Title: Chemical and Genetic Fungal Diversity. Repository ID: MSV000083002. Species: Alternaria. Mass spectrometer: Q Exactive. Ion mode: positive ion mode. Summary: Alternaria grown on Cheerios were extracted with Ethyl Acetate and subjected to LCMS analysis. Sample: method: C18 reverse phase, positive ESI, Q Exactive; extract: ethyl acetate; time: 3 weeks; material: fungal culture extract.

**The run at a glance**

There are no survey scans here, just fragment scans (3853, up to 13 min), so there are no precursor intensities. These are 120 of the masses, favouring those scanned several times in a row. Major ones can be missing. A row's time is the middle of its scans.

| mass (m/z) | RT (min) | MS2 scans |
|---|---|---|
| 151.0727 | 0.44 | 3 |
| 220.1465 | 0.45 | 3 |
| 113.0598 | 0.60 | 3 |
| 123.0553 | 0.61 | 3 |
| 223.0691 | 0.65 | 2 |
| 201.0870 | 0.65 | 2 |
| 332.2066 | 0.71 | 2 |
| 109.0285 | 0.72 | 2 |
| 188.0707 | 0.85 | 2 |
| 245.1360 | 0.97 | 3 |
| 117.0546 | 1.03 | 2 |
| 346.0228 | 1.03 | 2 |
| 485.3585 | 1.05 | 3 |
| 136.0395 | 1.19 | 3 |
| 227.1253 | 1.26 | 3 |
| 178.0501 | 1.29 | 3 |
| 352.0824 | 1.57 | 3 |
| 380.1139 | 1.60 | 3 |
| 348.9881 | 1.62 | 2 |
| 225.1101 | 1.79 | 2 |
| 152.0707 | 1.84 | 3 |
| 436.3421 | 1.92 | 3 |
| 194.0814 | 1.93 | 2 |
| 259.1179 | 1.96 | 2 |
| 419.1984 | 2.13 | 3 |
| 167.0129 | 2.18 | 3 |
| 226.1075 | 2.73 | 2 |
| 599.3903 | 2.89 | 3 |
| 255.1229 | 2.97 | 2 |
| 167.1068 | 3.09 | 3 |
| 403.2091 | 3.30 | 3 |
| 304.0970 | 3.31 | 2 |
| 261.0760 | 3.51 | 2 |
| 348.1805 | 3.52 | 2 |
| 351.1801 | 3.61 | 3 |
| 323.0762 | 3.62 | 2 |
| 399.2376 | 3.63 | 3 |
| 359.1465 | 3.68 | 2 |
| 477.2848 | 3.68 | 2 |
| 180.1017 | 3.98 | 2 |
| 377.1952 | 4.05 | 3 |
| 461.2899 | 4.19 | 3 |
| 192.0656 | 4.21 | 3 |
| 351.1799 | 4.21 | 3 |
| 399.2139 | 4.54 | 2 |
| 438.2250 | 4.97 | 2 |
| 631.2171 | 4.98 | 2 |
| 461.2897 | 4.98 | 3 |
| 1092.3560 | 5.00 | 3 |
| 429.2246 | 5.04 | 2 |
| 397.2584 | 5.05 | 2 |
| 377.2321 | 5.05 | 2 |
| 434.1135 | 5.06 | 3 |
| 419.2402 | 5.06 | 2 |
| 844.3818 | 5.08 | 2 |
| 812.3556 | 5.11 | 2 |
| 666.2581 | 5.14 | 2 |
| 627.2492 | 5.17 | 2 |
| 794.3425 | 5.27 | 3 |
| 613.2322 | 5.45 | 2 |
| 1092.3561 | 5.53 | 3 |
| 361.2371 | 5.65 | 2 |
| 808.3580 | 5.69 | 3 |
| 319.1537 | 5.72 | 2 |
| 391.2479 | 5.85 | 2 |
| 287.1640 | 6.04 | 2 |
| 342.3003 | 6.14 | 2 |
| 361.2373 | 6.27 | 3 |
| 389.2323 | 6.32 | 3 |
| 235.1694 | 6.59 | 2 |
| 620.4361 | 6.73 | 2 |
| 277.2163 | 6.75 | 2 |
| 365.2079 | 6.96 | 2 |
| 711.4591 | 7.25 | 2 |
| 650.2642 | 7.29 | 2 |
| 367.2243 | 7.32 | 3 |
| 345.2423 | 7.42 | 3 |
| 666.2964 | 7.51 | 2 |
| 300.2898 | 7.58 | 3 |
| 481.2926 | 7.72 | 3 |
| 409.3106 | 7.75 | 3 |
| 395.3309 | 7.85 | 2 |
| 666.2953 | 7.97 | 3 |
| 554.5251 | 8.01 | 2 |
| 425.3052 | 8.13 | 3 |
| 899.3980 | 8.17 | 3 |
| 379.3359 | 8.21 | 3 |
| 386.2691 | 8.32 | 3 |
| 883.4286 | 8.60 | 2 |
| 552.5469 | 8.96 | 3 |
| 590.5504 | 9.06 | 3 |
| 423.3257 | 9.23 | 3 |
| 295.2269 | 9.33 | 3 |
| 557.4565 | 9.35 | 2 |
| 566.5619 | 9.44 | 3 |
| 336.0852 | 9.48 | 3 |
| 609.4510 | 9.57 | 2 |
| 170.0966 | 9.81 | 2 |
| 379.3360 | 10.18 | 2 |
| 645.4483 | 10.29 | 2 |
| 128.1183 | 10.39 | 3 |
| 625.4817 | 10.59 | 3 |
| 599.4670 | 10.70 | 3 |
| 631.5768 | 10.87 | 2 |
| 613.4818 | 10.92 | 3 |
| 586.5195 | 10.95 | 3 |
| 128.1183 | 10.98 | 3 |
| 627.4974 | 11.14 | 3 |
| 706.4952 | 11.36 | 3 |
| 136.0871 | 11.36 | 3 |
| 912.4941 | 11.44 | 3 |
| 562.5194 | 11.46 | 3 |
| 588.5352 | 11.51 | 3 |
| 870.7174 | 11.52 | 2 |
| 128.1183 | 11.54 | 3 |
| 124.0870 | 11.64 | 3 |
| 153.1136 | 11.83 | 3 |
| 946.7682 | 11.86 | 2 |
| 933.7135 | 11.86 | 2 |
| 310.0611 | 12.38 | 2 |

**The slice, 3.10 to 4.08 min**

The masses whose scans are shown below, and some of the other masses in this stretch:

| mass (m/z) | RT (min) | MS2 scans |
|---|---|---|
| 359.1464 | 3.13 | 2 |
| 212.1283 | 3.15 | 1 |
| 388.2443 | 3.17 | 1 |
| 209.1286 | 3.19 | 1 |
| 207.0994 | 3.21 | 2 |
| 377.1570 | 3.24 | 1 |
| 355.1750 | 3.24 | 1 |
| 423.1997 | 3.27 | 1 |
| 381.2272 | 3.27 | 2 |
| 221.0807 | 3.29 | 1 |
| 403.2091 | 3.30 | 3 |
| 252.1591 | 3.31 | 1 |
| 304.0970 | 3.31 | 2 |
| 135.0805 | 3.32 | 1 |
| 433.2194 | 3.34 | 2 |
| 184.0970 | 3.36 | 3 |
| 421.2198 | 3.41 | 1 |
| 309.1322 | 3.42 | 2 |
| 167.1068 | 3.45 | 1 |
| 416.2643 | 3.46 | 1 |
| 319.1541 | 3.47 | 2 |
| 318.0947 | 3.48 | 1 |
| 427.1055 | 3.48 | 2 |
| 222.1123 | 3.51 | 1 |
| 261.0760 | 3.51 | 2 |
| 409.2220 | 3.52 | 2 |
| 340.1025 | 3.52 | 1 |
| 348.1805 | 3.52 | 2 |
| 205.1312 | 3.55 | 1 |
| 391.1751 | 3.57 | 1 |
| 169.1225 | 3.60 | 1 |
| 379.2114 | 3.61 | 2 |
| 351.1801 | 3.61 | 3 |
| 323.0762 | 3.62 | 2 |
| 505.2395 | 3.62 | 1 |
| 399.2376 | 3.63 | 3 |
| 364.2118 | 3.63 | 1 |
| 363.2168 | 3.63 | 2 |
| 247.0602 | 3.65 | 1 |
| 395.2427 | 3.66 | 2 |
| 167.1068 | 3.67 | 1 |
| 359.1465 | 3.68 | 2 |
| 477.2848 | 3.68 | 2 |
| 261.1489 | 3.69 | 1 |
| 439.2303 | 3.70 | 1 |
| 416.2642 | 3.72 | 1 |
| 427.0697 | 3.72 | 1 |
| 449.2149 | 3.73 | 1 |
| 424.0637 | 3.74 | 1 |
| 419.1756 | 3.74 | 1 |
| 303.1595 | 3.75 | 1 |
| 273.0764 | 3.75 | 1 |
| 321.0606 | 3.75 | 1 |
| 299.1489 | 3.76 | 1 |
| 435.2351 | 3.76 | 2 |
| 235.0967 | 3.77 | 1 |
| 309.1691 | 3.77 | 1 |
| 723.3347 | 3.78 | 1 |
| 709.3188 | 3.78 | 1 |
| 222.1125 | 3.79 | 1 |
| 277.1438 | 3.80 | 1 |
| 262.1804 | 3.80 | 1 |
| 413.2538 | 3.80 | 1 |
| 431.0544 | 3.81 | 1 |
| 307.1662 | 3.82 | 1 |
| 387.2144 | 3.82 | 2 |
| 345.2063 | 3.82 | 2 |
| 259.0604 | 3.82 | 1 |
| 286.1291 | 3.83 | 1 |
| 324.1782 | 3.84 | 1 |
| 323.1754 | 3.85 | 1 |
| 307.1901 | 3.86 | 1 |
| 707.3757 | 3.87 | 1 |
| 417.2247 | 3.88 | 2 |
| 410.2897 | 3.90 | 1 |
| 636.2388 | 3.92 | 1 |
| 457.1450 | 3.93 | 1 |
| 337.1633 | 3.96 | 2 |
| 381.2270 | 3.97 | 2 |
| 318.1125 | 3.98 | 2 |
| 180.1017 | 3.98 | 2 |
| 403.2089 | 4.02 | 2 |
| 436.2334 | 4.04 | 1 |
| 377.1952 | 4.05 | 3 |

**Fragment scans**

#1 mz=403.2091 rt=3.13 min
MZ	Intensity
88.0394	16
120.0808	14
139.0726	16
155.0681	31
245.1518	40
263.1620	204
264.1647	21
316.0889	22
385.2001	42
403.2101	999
Ion C21H32NaO6+, likely [M+Na]+ of C21H32O6; structure open.
Assigned peaks:
- m/z 139.0726 C6H12NaO2+
- m/z 155.0681 C6H12NaO3+
- m/z 245.1518 C14H22NaO2+
- m/z 263.1620 C14H24NaO3+
- m/z 385.2001 C21H30NaO5+ (H2O lost)
- m/z 403.2101 C21H32NaO6+ precursor

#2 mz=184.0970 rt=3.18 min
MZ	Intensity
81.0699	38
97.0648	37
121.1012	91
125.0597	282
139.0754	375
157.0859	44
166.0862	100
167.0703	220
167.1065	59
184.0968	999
Ion formula C9H14NO3+; adduct and structure open.
Assigned peaks:
- m/z 81.0699 C6H9+
- m/z 97.0648 C6H9O+ (C3H5NO2 lost)
- m/z 125.0597 C7H9O2+ (C2H5NO lost)
- m/z 139.0754 C8H11O2+ (CH3NO lost)
- m/z 157.0859 C8H13O3+ (HCN lost)
- m/z 166.0862 C9H12NO2+ (H2O lost)
- m/z 167.0703 C9H11O3+ (NH3 lost)
- m/z 184.0968 C9H14NO3+ precursor

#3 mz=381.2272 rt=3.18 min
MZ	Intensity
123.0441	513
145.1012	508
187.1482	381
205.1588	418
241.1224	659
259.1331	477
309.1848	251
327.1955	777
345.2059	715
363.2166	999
Elutes with scan 1, and together they fit one molecule, C21H32O6, as [M+Na]+ there and [M+H]+ here. That would make the ion C21H33O6+.
Assigned peaks:
- m/z 123.0441 C7H7O2+
- m/z 145.1012 C11H13+
- m/z 187.1482 C14H19+
- m/z 205.1588 C14H21O+
- m/z 309.1848 C21H25O2+
- m/z 327.1955 C21H27O3+ (3 H2O lost)
- m/z 345.2059 C21H29O4+ (2 H2O lost)
- m/z 363.2166 C21H31O5+ (H2O lost)

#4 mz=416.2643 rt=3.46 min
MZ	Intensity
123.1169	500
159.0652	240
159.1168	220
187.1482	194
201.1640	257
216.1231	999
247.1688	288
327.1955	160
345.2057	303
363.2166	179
Ion formula probably C21H38NO7+.
Assigned peaks:
- m/z 123.1169 C9H15+
- m/z 159.0652 C7H11O4+
- m/z 159.1168 C12H15+
- m/z 187.1482 C14H19+
- m/z 201.1640 C15H21+
- m/z 216.1231 C10H18NO4+
- m/z 327.1955 C21H27O3+
- m/z 345.2057 C21H29O4+
- m/z 363.2166 C21H31O5+ (2 H2O + NH3 lost)

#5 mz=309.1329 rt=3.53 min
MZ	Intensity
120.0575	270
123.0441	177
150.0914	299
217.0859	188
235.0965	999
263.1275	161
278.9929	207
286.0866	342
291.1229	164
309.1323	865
Ion C16H21O6+, likely [M+H]+ of C16H20O6; structure open. A better scan would help confirm this.
Assigned peaks:
- m/z 120.0575 C8H8O+•
- m/z 123.0441 C7H7O2+
- m/z 217.0859 C13H13O3+ (C3H8O3 lost)
- m/z 235.0965 C13H15O4+ (C3H6O2 lost)
- m/z 263.1275 C15H19O4+ (CH2O2 lost)
- m/z 291.1229 C16H19O5+ (H2O lost)
- m/z 309.1323 C16H21O6+ precursor

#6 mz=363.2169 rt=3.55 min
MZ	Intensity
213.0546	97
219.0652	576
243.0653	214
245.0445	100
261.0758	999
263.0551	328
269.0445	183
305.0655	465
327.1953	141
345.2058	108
Ion C21H31O5+, likely [M+H]+ of C21H30O5; structure open. Much of the strong signal is not assigned to this ion.

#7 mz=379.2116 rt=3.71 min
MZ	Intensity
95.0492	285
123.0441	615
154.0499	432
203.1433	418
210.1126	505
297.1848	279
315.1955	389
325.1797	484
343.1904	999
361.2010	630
Ion formula C21H31O6+; adduct and structure open.
Assigned peaks:
- m/z 95.0492 C6H7O+
- m/z 123.0441 C7H7O2+
- m/z 203.1433 C14H19O+
- m/z 297.1848 C20H25O2+
- m/z 315.1955 C20H27O3+ (CH2O2 + H2O lost)
- m/z 325.1797 C21H25O3+ (3 H2O lost)
- m/z 343.1904 C21H27O4+ (2 H2O lost)
- m/z 361.2010 C21H29O5+ (H2O lost)

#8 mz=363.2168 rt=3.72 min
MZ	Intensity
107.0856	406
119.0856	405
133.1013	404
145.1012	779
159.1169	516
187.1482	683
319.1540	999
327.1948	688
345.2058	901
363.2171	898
Ion formula C21H31O5+; adduct and structure open.
Assigned peaks:
- m/z 107.0856 C8H11+
- m/z 119.0856 C9H11+
- m/z 133.1013 C10H13+
- m/z 145.1012 C11H13+
- m/z 159.1169 C12H15+
- m/z 187.1482 C14H19+
- m/z 319.1540 C18H23O5+ (C3H8 lost)
- m/z 327.1948 C21H27O3+ (2 H2O lost)
- m/z 345.2058 C21H29O4+ (H2O lost)
- m/z 363.2171 C21H31O5+ precursor

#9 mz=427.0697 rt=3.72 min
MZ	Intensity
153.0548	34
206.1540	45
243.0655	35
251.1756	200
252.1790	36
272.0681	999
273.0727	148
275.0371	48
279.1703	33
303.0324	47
Formula candidates: C16H21ClN2NaO6S+, score 0.10.

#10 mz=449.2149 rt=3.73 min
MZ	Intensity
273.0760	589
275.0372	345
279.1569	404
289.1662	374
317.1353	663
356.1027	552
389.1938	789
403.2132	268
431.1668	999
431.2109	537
Neutral losses: C2H4O2 to 389.1938.

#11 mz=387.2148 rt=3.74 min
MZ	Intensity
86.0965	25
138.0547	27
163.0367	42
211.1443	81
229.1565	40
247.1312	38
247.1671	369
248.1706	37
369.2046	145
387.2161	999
Ion C21H32NaO5+, likely [M+Na]+ of C21H32O5; structure open.
Assigned peaks:
- m/z 163.0367 C7H8NaO3+
- m/z 229.1565 C14H22NaO+
- m/z 247.1312 C13H20NaO3+
- m/z 247.1671 C14H24NaO2+
- m/z 369.2046 C21H30NaO4+ (H2O lost)
- m/z 387.2161 C21H32NaO5+ precursor

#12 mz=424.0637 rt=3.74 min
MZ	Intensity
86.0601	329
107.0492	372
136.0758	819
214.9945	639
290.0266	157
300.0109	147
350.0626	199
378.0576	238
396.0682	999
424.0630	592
Ion C17H18N3O6S2+, likely [M+H]+ of C17H17N3O6S2; structure open.
Assigned peaks:
- m/z 86.0601 C4H8NO+
- m/z 107.0492 C7H7O+
- m/z 136.0758 C8H10NO+
- m/z 290.0266 C9H12N3O4S2+
- m/z 300.0109 C10H10N3O4S2+
- m/z 350.0626 C15H16N3O3S2+ (C2H2O3 lost)
- m/z 378.0576 C16H16N3O4S2+ (CH2O2 lost)
- m/z 396.0682 C16H18N3O5S2+ (CO lost)
- m/z 424.0630 C17H18N3O6S2+ precursor

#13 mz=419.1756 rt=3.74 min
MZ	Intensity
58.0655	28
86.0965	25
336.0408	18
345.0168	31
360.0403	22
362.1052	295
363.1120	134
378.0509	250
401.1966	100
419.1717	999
Neutral losses: C4H8 to 363.1120. Small ions: 86.0965 C5H12N+, 58.0655 C3H8N+.

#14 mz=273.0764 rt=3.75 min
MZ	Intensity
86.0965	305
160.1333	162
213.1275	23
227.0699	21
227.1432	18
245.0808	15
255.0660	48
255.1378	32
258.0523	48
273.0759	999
Neutral losses: H2O to 255.0660. Small ions: 86.0965 C5H12N+. Often a marker: 86.0965 (leucine or isoleucine immonium); isomers are possible.

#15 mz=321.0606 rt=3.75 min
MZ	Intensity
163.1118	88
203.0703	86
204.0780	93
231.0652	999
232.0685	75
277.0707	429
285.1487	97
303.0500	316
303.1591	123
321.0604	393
[M+H]+ of C15H12O8; a weak lead is alternarian acid, COc1cc(O)c(C(=O)O)c(-c2c(C)cc(C(=O)O)oc2=O)c1 or something close to it.
Assigned peaks:
- m/z 203.0703 C12H11O3+
- m/z 231.0652 C13H11O4+ (C2H2O4 lost)
- m/z 277.0707 C14H13O6+ (CO2 lost)
- m/z 303.0500 C15H11O7+ (H2O lost)
- m/z 321.0604 C15H13O8+ precursor
Candidates for C15H12O8 [M+H]+, with the chance of each:
- 0.10 alternarian acid, COc1cc(O)c(C(=O)O)c(-c2c(C)cc(C(=O)O)oc2=O)c1
- 0.05 Alternatain B, COc1cc(O)c(C(=O)O)c(-c2cc(=O)oc(C(=O)O)c2C)c1
- 0.85 something else

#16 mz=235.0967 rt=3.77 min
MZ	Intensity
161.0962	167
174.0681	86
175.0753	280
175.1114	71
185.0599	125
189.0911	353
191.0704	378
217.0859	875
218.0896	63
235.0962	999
Ion formula C13H15O4+; adduct and structure open.
Assigned peaks:
- m/z 161.0962 C11H13O+ (C2H2O3 lost)
- m/z 175.0753 C11H11O2+ (C2H4O2 lost)
- m/z 185.0599 C12H9O2+
- m/z 189.0911 C12H13O2+ (CH2O2 lost)
- m/z 191.0704 C11H11O3+ (C2H4O lost)
- m/z 217.0859 C13H13O3+ (H2O lost)
- m/z 235.0962 C13H15O4+ precursor

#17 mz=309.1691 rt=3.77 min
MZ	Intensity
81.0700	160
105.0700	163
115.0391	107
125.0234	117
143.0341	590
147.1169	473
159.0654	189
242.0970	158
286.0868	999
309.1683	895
Ion C17H25O5+, likely [M+H]+ of C17H24O5; structure open. A better scan would help confirm this.
Assigned peaks:
- m/z 81.0700 C6H9+
- m/z 105.0700 C8H9+
- m/z 115.0391 C5H7O3+
- m/z 125.0234 C6H5O3+
- m/z 143.0341 C6H7O4+
- m/z 147.1169 C11H15+
- m/z 159.0654 C7H11O4+
- m/z 309.1683 C17H25O5+ precursor

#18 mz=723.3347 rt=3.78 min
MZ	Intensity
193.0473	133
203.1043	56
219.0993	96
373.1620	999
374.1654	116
Ion formula probably C38H52NaO12+.
Assigned peaks:
- m/z 193.0473 C8H10NaO4+
- m/z 203.1043 C11H16NaO2+
- m/z 219.0993 C11H16NaO3+
- m/z 373.1620 C19H26NaO6+

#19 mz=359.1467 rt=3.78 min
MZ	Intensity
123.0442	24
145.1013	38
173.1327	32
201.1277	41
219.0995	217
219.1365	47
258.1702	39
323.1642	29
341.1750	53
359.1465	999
Ion C18H24NaO6+, likely [M+Na]+ of C18H24O6; structure open.
Assigned peaks:
- m/z 123.0442 C7H7O2+
- m/z 145.1013 C11H13+
- m/z 173.1327 C13H17+
- m/z 201.1277 C14H17O+
- m/z 219.0995 C11H16NaO3+
- m/z 219.1365 C12H20NaO2+
- m/z 359.1465 C18H24NaO6+ precursor

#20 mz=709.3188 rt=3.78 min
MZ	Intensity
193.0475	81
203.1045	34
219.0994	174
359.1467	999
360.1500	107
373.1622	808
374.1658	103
Ion formula probably C37H50NaO12+. This ion alone may not settle the call.
Assigned peaks:
- m/z 193.0475 C8H10NaO4+
- m/z 219.0994 C11H16NaO3+
- m/z 359.1467 C18H24NaO6+
- m/z 373.1622 C19H26NaO6+

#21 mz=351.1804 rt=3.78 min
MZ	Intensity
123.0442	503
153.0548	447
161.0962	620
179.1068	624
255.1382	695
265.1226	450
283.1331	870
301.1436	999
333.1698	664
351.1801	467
Ion formula C19H27O6+; adduct and structure open.
Assigned peaks:
- m/z 123.0442 C7H7O2+
- m/z 153.0548 C8H9O3+
- m/z 161.0962 C11H13O+
- m/z 179.1068 C11H15O2+
- m/z 255.1382 C17H19O2+
- m/z 265.1226 C18H17O2+
- m/z 283.1331 C18H19O3+
- m/z 301.1436 C18H21O4+
- m/z 333.1698 C19H25O5+ (H2O lost)
- m/z 351.1801 C19H27O6+ precursor

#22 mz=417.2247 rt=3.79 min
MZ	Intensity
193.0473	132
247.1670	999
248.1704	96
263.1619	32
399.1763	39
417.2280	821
Formula candidates: C22H34NaO6+, score 0.18.

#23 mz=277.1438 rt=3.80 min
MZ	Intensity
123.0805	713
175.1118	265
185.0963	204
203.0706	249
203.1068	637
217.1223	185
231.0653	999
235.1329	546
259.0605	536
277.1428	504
Ion formula C16H21O4+; adduct and structure open.
Assigned peaks:
- m/z 123.0805 C8H11O+
- m/z 175.1118 C12H15O+
- m/z 185.0963 C13H13O+ (C3H8O3 lost)
- m/z 203.0706 C12H11O3+ (C4H10O lost)
- m/z 203.1068 C13H15O2+ (C3H6O2 lost)
- m/z 217.1223 C14H17O2+ (C2H4O2 lost)
- m/z 235.1329 C14H19O3+ (C2H2O lost)
- m/z 277.1428 C16H21O4+ precursor

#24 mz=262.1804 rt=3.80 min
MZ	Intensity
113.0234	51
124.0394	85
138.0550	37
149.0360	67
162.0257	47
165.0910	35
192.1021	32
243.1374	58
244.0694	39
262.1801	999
Ion formula probably C16H24NO2+.
Assigned peaks:
- m/z 124.0394 C6H6NO2+
- m/z 138.0550 C7H8NO2+
- m/z 165.0910 C10H13O2+ (C6H11N lost)
- m/z 192.1021 C11H14NO2+ (C5H10 lost)
- m/z 262.1801 C16H24NO2+ precursor

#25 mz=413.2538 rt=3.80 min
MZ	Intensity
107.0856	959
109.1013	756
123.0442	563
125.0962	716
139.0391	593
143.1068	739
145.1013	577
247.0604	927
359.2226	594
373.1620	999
Ion C22H37O7+, likely [M+H]+ of C22H36O7; structure open.
Assigned peaks:
- m/z 107.0856 C8H11+
- m/z 109.1013 C8H13+
- m/z 123.0442 C7H7O2+
- m/z 125.0962 C8H13O+
- m/z 139.0391 C7H7O3+
- m/z 143.1068 C8H15O2+
- m/z 145.1013 C11H13+
- m/z 359.2226 C22H31O4+ (3 H2O lost)

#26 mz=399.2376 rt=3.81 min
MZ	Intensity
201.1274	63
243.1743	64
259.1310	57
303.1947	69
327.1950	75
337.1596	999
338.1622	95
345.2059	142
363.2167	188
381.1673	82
Ion formula probably C21H35O7+. Much of the strong signal is not assigned to this ion.

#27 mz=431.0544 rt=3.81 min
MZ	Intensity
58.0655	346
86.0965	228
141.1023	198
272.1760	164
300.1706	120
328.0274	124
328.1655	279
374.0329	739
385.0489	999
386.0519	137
Ion C19H15N2O8S+, likely [M+H]+ of C19H14N2O8S; structure open. A better scan would help confirm this.
Assigned peaks:
- m/z 328.0274 C16H10NO5S+
- m/z 374.0329 C17H12NO7S+ (C2H3NO lost)
- m/z 385.0489 C18H13N2O6S+ (CH2O2 lost)

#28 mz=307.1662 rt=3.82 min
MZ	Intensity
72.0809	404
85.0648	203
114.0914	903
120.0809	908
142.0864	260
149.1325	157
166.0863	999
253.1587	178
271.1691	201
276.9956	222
[M+H]+ of C16H22N2O4; a weak lead is Acetyl-valyl-phenylalanine, CC(=O)NC(C(=O)NC(Cc1ccccc1)C(=O)O)C(C)C or something close to it.
Assigned peaks:
- m/z 72.0809 C4H10N+
- m/z 85.0648 C5H9O+
- m/z 114.0914 C6H12NO+
- m/z 120.0809 C8H10N+
- m/z 142.0864 C7H12NO2+
- m/z 149.1325 C11H17+
- m/z 166.0863 C9H12NO2+

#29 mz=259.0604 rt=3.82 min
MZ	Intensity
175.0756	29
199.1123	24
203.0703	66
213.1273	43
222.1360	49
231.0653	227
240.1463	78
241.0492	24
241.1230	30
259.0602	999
Ion C14H11O5+, likely [M+H]+ of C14H10O5; structure open.
Assigned peaks:
- m/z 175.0756 C11H11O2+ (C3O3 lost)
- m/z 203.0703 C12H11O3+ (C2O2 lost)
- m/z 231.0653 C13H11O4+ (CO lost)
- m/z 241.0492 C14H9O4+ (H2O lost)
- m/z 259.0602 C14H11O5+ precursor
Candidates for C14H10O5 [M+H]+, with the chance of each:
- 0.38 Cc1c2cc(O)c(=O)cc-2oc2cc(O)c(O)cc12
- 0.08 2,3,9-trihydroxy-8-methylbenzo[c]chromen-6-one, Cc1cc2c(=O)oc3cc(O)c(O)cc3c2cc1O
- 0.54 something else

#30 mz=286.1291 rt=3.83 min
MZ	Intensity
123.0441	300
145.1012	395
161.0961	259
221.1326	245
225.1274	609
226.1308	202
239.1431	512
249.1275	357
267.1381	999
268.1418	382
Ion formula C13H20NO6+; adduct and structure open. A better scan would help confirm this.

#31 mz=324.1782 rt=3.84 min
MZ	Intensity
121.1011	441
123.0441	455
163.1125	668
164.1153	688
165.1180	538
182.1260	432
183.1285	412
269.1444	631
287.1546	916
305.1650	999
Ion formula C15H27NNaO5+; adduct and structure open. This ion alone may not settle the call. Much of the strong signal is not assigned to this ion.

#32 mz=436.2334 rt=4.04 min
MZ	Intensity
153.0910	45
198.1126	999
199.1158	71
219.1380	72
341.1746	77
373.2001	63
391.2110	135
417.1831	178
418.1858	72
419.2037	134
Formula candidates: C23H34NO7+, score 0.80. If right, neutral C23H30O7, [M+NH4]+. Assuming C23H34NO7+: fragment formulas: 391.2110 C22H31O6+, 373.2001 C22H29O5+, 341.1746 C21H25O4+, 219.1380 C14H19O2+, 198.1126 C10H16NO3+, 153.0910 C9H13O2+. Neutral losses: CH3NO to 391.2110.

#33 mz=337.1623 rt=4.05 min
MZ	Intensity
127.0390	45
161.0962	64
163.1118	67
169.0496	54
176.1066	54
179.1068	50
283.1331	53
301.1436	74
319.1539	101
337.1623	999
Small ions: 169.0496 C8H9O4+, 163.1118 C11H15O+, 127.0390 C6H7O3+.

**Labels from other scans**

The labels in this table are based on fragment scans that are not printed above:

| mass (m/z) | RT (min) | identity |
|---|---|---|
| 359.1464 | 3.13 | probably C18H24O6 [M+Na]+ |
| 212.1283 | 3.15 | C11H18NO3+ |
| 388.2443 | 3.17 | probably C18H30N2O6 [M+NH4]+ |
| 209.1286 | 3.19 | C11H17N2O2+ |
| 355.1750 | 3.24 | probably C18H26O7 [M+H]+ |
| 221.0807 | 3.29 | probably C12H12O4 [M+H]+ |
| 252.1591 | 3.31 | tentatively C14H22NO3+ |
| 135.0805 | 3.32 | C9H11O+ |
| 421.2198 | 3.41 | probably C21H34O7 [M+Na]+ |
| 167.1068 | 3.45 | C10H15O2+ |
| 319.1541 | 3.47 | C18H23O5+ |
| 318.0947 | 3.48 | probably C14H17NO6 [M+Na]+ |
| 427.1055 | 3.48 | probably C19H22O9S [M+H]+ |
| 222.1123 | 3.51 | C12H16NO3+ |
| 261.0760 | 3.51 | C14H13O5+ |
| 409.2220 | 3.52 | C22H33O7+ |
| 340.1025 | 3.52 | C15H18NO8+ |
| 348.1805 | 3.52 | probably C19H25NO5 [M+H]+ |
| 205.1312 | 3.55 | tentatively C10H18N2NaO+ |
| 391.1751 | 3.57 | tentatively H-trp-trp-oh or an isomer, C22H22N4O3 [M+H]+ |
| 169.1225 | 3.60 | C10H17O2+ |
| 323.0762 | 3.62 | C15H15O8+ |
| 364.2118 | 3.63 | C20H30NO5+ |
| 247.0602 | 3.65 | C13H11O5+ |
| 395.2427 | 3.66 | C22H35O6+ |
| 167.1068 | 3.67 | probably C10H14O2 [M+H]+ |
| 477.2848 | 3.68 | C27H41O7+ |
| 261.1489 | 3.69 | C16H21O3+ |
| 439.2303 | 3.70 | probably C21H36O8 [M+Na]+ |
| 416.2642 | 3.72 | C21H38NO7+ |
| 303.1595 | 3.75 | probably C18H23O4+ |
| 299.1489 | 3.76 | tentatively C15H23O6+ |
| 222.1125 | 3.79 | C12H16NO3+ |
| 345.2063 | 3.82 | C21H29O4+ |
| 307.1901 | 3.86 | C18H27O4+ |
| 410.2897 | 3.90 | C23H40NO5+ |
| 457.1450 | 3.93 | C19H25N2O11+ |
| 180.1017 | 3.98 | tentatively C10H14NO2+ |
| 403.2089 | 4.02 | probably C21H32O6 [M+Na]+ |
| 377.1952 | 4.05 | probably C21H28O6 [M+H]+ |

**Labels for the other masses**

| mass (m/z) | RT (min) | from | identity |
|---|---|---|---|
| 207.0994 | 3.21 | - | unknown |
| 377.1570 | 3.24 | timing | probably [M+Na]+ of the molecule that gives 355.1750 (C18H26O7) |
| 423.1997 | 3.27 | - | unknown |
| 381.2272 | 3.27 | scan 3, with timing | probably [M+H]+ of the molecule that gives 403.2091 (C21H32O6) |
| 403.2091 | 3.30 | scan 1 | probably C21H32O6 [M+Na]+ |
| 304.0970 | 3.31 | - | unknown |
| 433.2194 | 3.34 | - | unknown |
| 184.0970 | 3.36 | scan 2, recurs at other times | C9H14NO3+ (perhaps background, or a peak's tail) |
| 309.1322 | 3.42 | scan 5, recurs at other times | probably C16H20O6 [M+H]+ (perhaps background, or a peak's tail) |
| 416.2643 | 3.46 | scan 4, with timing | probably [M+NH4]+ of the molecule that gives 421.2198 (C21H34O7) |
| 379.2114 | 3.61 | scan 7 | C21H31O6+ |
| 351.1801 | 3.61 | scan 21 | C19H27O6+ |
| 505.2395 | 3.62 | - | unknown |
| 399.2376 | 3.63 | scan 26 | tentatively C21H35O7+ (the spectrum may be mixed) |
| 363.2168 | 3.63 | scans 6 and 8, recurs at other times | probably C21H30O5 [M+H]+ (the spectrum may be mixed) (perhaps background, or a peak's tail) |
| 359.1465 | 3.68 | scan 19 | probably C18H24O6 [M+Na]+ |
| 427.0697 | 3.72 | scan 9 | unknown |
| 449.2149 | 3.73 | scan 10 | unknown |
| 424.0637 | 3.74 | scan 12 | probably C17H17N3O6S2 [M+H]+ |
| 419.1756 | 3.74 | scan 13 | unknown |
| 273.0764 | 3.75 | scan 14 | unknown |
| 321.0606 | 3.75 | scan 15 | tentatively alternarian acid or an isomer, C15H12O8 [M+H]+ |
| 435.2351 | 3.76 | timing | probably [M+Na]+ of the molecule that gives 413.2538 (C22H36O7) |
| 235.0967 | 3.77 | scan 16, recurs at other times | C13H15O4+ (perhaps background, or a peak's tail) |
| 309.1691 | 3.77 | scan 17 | probably C17H24O5 [M+H]+ |
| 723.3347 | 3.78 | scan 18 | tentatively C38H52NaO12+ |
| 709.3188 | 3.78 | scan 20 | tentatively C37H50NaO12+ |
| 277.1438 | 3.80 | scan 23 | C16H21O4+ |
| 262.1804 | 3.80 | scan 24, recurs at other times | tentatively C16H24NO2+ (perhaps background, or a peak's tail) |
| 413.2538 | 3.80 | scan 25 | probably C22H36O7 [M+H]+ |
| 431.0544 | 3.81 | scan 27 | probably C19H14N2O8S [M+H]+ |
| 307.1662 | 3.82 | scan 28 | tentatively Acetyl-valyl-phenylalanine or an isomer, C16H22N2O4 [M+H]+ |
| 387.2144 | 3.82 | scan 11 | probably C21H32O5 [M+Na]+ |
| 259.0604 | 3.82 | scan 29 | probably C14H10O5 [M+H]+ |
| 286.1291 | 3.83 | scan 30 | probably C13H20NO6+ |
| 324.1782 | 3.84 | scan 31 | probably C15H27NNaO5+ (the spectrum may be mixed) |
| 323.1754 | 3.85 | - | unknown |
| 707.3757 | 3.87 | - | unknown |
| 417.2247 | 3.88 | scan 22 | unknown |
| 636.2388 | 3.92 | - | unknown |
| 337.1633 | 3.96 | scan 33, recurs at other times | unknown (perhaps background, or a peak's tail) |
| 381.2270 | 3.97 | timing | probably [M+H]+ of the molecule that gives 403.2089 (C21H32O6) |
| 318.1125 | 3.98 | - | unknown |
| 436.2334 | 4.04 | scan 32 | unknown |

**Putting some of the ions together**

- At 3.24 min, 2 masses probably come from one molecule, C18H26O7: 355.1750 [M+H]+ and 377.1570 [M+Na]+.
- At 3.30 min, 2 masses probably come from one molecule, C21H32O6: 403.2091 [M+Na]+ and 381.2272 [M+H]+.
- At 3.41 min, 2 masses probably come from one molecule, C21H34O7: 421.2198 [M+Na]+ and 416.2643 [M+NH4]+.
- At 3.80 min, 2 masses probably come from one molecule, C22H36O7: 413.2538 [M+H]+ and 435.2351 [M+Na]+.
- At 4.02 min, 2 masses probably come from one molecule, C21H32O6: 403.2089 [M+Na]+ and 381.2270 [M+H]+.